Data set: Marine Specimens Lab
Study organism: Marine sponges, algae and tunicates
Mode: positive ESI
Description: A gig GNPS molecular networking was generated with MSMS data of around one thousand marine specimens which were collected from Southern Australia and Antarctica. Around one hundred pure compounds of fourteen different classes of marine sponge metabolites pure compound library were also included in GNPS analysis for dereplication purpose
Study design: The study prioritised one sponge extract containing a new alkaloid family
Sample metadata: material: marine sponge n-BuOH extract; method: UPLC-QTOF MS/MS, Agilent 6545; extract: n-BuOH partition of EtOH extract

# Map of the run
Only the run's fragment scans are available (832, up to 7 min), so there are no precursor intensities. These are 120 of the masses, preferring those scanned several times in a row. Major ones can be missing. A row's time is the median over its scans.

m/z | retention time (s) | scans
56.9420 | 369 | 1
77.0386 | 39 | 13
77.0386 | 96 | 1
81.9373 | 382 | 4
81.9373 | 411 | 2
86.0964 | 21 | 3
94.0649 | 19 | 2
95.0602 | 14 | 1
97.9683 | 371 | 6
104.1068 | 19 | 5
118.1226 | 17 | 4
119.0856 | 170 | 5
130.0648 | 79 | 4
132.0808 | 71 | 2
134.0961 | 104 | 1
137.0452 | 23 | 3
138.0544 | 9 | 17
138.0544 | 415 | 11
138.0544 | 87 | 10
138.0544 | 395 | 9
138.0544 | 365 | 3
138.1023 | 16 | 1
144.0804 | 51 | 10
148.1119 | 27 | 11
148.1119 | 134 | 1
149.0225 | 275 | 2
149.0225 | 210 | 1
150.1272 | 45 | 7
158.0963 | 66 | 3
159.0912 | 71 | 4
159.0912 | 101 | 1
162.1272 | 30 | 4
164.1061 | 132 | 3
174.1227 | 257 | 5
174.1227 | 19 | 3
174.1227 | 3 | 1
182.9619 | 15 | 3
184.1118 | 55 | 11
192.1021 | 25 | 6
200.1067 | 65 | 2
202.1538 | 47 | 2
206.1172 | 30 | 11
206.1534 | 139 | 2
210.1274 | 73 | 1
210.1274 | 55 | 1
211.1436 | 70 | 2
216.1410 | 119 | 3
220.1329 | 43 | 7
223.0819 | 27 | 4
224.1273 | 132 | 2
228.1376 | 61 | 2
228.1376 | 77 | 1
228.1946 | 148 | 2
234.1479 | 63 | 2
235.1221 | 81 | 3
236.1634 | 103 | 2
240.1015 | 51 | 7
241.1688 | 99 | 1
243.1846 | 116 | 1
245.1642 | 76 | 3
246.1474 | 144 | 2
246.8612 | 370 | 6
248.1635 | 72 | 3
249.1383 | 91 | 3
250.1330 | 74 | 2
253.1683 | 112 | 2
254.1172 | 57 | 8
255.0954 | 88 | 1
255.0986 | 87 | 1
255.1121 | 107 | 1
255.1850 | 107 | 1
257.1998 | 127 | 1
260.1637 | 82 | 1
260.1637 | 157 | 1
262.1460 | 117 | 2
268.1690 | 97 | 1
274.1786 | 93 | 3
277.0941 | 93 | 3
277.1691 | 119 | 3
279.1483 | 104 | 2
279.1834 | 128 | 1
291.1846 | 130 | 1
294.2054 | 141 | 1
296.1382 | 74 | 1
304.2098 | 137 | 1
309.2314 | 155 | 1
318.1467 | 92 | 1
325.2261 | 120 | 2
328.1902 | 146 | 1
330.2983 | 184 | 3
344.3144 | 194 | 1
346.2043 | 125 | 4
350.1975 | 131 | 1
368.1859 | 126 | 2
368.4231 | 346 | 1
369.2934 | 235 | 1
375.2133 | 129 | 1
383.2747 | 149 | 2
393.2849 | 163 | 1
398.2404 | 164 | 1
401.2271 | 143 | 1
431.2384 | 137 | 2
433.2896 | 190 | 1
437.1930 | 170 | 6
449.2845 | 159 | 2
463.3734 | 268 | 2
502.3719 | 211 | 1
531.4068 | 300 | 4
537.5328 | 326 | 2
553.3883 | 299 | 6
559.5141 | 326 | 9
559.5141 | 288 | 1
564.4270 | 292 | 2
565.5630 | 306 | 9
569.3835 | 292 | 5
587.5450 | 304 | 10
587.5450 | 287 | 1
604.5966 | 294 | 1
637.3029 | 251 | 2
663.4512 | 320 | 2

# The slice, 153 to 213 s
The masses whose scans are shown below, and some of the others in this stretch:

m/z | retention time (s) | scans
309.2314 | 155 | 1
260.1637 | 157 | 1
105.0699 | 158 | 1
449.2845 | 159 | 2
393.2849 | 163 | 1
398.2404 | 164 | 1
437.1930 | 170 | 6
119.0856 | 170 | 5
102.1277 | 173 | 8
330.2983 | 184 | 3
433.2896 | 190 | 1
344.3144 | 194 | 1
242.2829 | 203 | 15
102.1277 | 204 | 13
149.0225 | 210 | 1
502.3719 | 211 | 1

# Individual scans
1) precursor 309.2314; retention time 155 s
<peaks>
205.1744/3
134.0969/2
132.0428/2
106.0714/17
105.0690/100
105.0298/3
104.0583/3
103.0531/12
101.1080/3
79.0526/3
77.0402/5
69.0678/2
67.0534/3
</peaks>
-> Likely formula C21H28N2 ([M+H]+, ion C21H29N2+). (p = 0.83).
Peaks: 103.0531 C8H7+ | 105.0690 C8H9+

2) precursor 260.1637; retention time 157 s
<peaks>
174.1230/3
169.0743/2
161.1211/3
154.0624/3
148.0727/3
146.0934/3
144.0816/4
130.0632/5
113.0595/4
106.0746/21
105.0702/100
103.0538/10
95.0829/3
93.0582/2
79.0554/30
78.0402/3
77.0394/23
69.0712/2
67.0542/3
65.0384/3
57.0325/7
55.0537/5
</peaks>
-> The ion is C16H22NO2+. (p = 0.97).
Peaks: 55.0537 C4H7+ | 57.0325 C3H5O+ | 77.0394 C6H5+ | 79.0554 C6H7+ | 103.0538 C8H7+ | 105.0702 C8H9+ | 144.0816 C10H10N+

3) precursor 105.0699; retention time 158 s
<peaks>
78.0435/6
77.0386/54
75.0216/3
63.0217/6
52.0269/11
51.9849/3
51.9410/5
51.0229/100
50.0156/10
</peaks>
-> The ion is C8H9+. (p = 1.00).
Peaks: 51.0229 C4H3+ | 63.0217 C5H3+ | 77.0386 C6H5+

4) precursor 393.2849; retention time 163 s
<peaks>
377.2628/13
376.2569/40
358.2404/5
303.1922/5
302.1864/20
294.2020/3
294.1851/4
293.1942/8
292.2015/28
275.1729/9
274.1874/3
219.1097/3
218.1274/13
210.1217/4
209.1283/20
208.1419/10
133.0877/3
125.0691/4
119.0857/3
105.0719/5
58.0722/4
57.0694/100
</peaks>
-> Tentatively CC(C)(C)C(=O)Nc1cc(NC(=O)C(C)(C)C)cc(NC(=O)C(C)(C)C)c1 (C21H33N3O3, [M+NH4]+). (p = 0.69).
Candidates for C21H33N3O3 [M+NH4]+, with the chance of each: CC(C)(C)C(=O)Nc1cc(NC(=O)C(C)(C)C)cc(NC(=O)C(C)(C)C)c1: 0.69 | CC(C)(C)C(=O)Nc1cccc(NC(=O)C(C)(C)C)c1NC(=O)C(C)(C)C: 0.04 | not listed: 0.27
Peaks: 57.0694 C4H9+ | 209.1283 C11H17N2O2+ | 210.1217 C10H16N3O2+ | 218.1274 C12H16N3O+ | 275.1729 C16H23N2O2+ | 292.2015 C16H26N3O2+ | 293.1942 C15H25N4O2+ | 376.2569 C21H34N3O3+

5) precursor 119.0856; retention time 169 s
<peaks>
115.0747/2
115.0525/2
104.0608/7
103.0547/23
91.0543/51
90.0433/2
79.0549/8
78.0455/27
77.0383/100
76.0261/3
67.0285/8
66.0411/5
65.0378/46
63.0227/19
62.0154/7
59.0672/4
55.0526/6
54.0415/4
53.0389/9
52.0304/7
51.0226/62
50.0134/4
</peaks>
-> The ion is C9H11+. (p = 0.99).
Peaks: 51.0226 C4H3+ | 53.0389 C4H5+ | 63.0227 C5H3+ | 65.0378 C5H5+ | 77.0383 C6H5+ | 79.0549 C6H7+ | 91.0543 C7H7+ | 103.0547 C8H7+

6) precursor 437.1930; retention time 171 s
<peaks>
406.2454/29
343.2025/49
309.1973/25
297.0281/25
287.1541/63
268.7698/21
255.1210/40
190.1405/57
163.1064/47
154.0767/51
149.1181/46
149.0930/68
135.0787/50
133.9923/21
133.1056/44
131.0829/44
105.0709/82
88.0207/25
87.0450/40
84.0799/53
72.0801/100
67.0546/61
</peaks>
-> Fragments with one fitting formula: 163.1064 C6H15N2O3+, 87.0450 C4H7O2+, 84.0799 C5H10N+, 72.0801 C4H10N+, 67.0546 C5H7+. Commonly read as 84.0799 (lysine or pipecolate immonium), though other structures fit.

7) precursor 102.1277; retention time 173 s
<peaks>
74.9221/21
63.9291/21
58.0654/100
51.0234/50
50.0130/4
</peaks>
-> Likely formula C6H15N ([M+H]+, ion C6H16N+). (p = 0.96). Class: Organonitrogen compounds.
Candidates for C6H15N [M+H]+, with the chance of each: Triethylamine, CCN(CC)CC: 0.38 | 1,3-Dimethylbutylamine, CC(C)CC(C)N: 0.10 | N,N-dimethylbutylamine, CCCCN(C)C: 0.07 | not listed: 0.45
Peaks: 58.0654 C3H8N+

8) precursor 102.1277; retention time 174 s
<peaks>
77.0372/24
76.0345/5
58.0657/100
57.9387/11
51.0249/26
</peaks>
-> Likely formula C6H15N ([M+H]+, ion C6H16N+). (p = 0.98). Class: Organonitrogen compounds.
Candidates for C6H15N [M+H]+, with the chance of each: Triethylamine, CCN(CC)CC: 0.38 | Dipropylamine, CCCNCCC: 0.10 | 1,3-Dimethylbutylamine, CC(C)CC(C)N: 0.10 | N,N-dimethylbutylamine, CCCCN(C)C: 0.08 | not listed: 0.34
Peaks: 58.0657 C3H8N+

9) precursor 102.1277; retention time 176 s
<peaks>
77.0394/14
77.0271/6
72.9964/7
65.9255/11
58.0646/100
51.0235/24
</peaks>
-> Likely formula C6H15N ([M+H]+, ion C6H16N+). (p = 0.91). Class: Organonitrogen compounds.
Candidates, with the chance of each: Triethylamine, CCN(CC)CC as [M+H]+: 0.40 | trimethyl(propyl)azanium, CCC[N+](C)(C)C as [M]+: 0.22 | N,N-dimethylbutylamine, CCCCN(C)C as [M+H]+: 0.05 | diethyl(dimethyl)azanium, CC[N+](C)(C)CC as [M]+: 0.04 | not listed: 0.29
Peaks: 58.0646 C3H8N+

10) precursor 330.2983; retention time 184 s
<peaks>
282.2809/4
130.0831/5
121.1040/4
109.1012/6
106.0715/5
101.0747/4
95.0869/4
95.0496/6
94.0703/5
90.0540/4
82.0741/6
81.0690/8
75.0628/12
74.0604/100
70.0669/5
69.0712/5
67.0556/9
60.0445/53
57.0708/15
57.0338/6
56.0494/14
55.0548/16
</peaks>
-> The ion is C19H40NO3+. (p = 1.00).
Peaks: 55.0548 C4H7+ | 56.0494 C3H6N+ | 57.0338 C3H5O+ | 57.0708 C4H9+ | 60.0445 C2H6NO+ | 67.0556 C5H7+ | 69.0712 C5H9+ | 74.0604 C3H8NO+ | 81.0690 C6H9+ | 95.0496 C6H7O+ | 109.1012 C8H13+

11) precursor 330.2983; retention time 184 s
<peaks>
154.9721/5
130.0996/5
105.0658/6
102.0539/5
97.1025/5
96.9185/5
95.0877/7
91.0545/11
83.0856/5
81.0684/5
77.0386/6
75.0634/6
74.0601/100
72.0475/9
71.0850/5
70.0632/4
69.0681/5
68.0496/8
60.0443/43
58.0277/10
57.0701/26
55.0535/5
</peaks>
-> Likely formula C19H39NO3 ([M+H]+, ion C19H40NO3+). (p = 0.80).
Peaks: 55.0535 C4H7+ | 57.0701 C4H9+ | 58.0277 C2H4NO+ | 60.0443 C2H6NO+ | 68.0496 C4H6N+ | 71.0850 C5H11+ | 74.0601 C3H8NO+ | 77.0386 C6H5+ | 81.0684 C6H9+ | 83.0856 C6H11+ | 91.0545 C7H7+ | 97.1025 C7H13+ | 102.0539 C4H8NO2+

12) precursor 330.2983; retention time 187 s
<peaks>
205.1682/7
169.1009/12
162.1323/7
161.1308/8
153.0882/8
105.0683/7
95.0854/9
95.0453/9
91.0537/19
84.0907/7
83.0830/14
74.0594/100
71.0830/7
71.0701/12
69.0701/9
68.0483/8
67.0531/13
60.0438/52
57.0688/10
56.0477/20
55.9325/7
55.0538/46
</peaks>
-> The ion is C19H40NO3+. (p = 1.00).
Peaks: 55.0538 C4H7+ | 57.0688 C4H9+ | 60.0438 C2H6NO+ | 67.0531 C5H7+ | 68.0483 C4H6N+ | 69.0701 C5H9+ | 74.0594 C3H8NO+ | 91.0537 C7H7+ | 95.0854 C7H11+ | 105.0683 C8H9+ | 161.1308 C12H17+

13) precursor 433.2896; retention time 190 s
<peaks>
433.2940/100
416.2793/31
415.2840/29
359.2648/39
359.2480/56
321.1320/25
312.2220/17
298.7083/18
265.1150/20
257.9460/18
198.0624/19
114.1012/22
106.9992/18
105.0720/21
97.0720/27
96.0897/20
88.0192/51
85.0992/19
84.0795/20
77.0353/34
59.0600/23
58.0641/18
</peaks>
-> Fragments with one fitting formula: 114.1012 C5H12N3+, 84.0795 C5H10N+, 59.0600 C2H7N2+, 58.0641 C3H8N+. Commonly read as 84.0795 (lysine or pipecolate immonium), though other structures fit.

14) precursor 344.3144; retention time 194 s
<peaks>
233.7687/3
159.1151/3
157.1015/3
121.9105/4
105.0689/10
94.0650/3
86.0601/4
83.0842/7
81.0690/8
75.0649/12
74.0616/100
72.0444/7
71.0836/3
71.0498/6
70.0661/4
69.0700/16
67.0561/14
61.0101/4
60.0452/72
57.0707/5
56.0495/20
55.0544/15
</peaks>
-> Likely formula C20H41NO3 ([M+H]+, ion C20H42NO3+). Some main peaks are unassigned, so the spectrum may be mixed.

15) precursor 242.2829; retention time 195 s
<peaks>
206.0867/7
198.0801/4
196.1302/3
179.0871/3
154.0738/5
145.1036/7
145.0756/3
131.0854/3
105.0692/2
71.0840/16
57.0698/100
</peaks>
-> The ion is C16H36N+. (p = 0.99). Class: Organonitrogen compounds.
Peaks: 57.0698 C4H9+ | 71.0840 C5H11+

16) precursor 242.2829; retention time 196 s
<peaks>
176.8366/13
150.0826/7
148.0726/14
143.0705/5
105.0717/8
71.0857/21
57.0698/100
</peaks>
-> The ion is C16H36N+. (p = 1.00). Class: Organonitrogen compounds.
Peaks: 57.0698 C4H9+ | 71.0857 C5H11+

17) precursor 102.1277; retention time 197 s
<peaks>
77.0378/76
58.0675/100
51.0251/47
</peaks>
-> The ion is C6H16N+. A better scan would help confirm this. Some main peaks are unassigned, so the spectrum may be mixed.

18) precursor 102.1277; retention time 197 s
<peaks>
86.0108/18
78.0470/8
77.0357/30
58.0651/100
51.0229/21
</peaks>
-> Likely formula C6H15N ([M+H]+, ion C6H16N+). (p = 0.96). Class: Organonitrogen compounds.
Peaks: 58.0651 C3H8N+

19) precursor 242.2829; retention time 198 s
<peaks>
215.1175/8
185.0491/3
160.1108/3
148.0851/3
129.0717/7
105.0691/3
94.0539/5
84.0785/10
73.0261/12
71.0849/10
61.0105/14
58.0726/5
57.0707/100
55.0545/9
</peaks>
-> The ion is C16H36N+. (p = 0.99). Class: Organonitrogen compounds.
Peaks: 55.0545 C4H7+ | 57.0707 C4H9+ | 71.0849 C5H11+

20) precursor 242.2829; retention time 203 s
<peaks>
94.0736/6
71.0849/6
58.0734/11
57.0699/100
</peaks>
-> The ion is C16H36N+. (p = 1.00). Class: Organonitrogen compounds.
Peaks: 57.0699 C4H9+ | 71.0849 C5H11+

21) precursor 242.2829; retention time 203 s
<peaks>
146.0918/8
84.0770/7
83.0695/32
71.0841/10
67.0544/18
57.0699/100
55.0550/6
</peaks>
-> The ion is C16H36N+. (p = 1.00). Class: Organonitrogen compounds.
Peaks: 55.0550 C4H7+ | 57.0699 C4H9+ | 71.0841 C5H11+

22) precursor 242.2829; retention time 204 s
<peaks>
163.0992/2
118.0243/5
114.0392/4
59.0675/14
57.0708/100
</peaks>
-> The ion is C16H36N+. (p = 1.00). Class: Organonitrogen compounds.
Peaks: 57.0708 C4H9+

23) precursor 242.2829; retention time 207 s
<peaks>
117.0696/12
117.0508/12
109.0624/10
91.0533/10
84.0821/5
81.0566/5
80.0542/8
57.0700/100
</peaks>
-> The ion is C16H36N+. (p = 1.00). Class: Organonitrogen compounds.
Peaks: 57.0700 C4H9+

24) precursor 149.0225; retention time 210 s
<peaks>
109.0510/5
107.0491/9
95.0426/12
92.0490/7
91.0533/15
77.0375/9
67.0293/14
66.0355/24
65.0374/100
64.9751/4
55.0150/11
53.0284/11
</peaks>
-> Tentative composition C8H5O3+. (p = 0.64).
Peaks: 65.0374 C5H5+ | 77.0375 C6H5+

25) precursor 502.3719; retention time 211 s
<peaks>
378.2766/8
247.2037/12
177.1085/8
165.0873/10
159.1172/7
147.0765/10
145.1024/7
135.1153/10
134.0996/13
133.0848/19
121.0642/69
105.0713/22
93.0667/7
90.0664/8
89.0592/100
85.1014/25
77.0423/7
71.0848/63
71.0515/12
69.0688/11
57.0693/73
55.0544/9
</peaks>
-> Tentative composition C27H52NO7+. (p = 0.81).
Candidates for C27H48O7 [M+NH4]+, with the chance of each: CCCCCCCCCc1ccc(OCCOCCOCCOCCOCCOCCO)cc1: 0.38 | CCCCCCCCCc1ccccc1OCCOCCOCCOCCOCCOCCO: 0.21 | CCCCCCC(C)(C)c1ccc(OCCOCCOCCOCCOCCOCCO)cc1: 0.06 | not listed: 0.35
Peaks: 55.0544 C4H7+ | 57.0693 C4H9+ | 69.0688 C5H9+ | 71.0848 C5H11+ | 85.1014 C6H13+ | 105.0713 C8H9+ | 121.0642 C8H9O+ | 135.1153 C10H15+ | 145.1024 C11H13+ | 159.1172 C12H15+ | 247.2037 C17H27O+

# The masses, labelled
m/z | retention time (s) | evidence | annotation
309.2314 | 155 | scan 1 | probably C21H28N2 [M+H]+
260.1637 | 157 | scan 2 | C16H22NO2+
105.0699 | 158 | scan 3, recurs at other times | C8H9+ (perhaps background, or a peak's tail)
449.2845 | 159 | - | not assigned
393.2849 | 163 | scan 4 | tentatively CC(C)(C)C(=O)Nc1cc(NC(=O)C(C)(C)C)cc(NC(=O)C(C)(C)C)c1, C21H33N3O3 [M+NH4]+, usually a lab contaminant
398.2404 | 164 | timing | probably [M+Na]+ of the molecule that gives 393.2849 (C21H33N3O3), usually a lab contaminant
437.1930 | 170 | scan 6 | not assigned
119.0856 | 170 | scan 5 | C9H11+
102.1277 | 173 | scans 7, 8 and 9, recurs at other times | probably C6H15N [M+H]+ (perhaps background, or a peak's tail)
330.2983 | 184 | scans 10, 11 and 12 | probably C19H39NO3 [M+H]+
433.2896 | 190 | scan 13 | not assigned
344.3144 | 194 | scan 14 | probably C20H41NO3 [M+H]+ (the spectrum may be mixed)
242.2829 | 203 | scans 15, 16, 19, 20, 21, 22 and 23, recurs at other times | C16H36N+ (perhaps background, or a peak's tail)
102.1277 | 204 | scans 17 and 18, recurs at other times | probably C6H15N [M+H]+ (perhaps background, or a peak's tail)
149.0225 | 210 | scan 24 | tentatively C8H5O3+
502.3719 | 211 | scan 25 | tentatively C27H52NO7+

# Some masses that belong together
- At 163 s, 2 masses probably come from one molecule, tentatively CC(C)(C)C(=O)Nc1cc(NC(=O)C(C)(C)C)cc(NC(=O)C(C)(C)C)c1 (C21H33N3O3), usually a lab contaminant: 393.2849 [M+NH4]+ and 398.2404 [M+Na]+.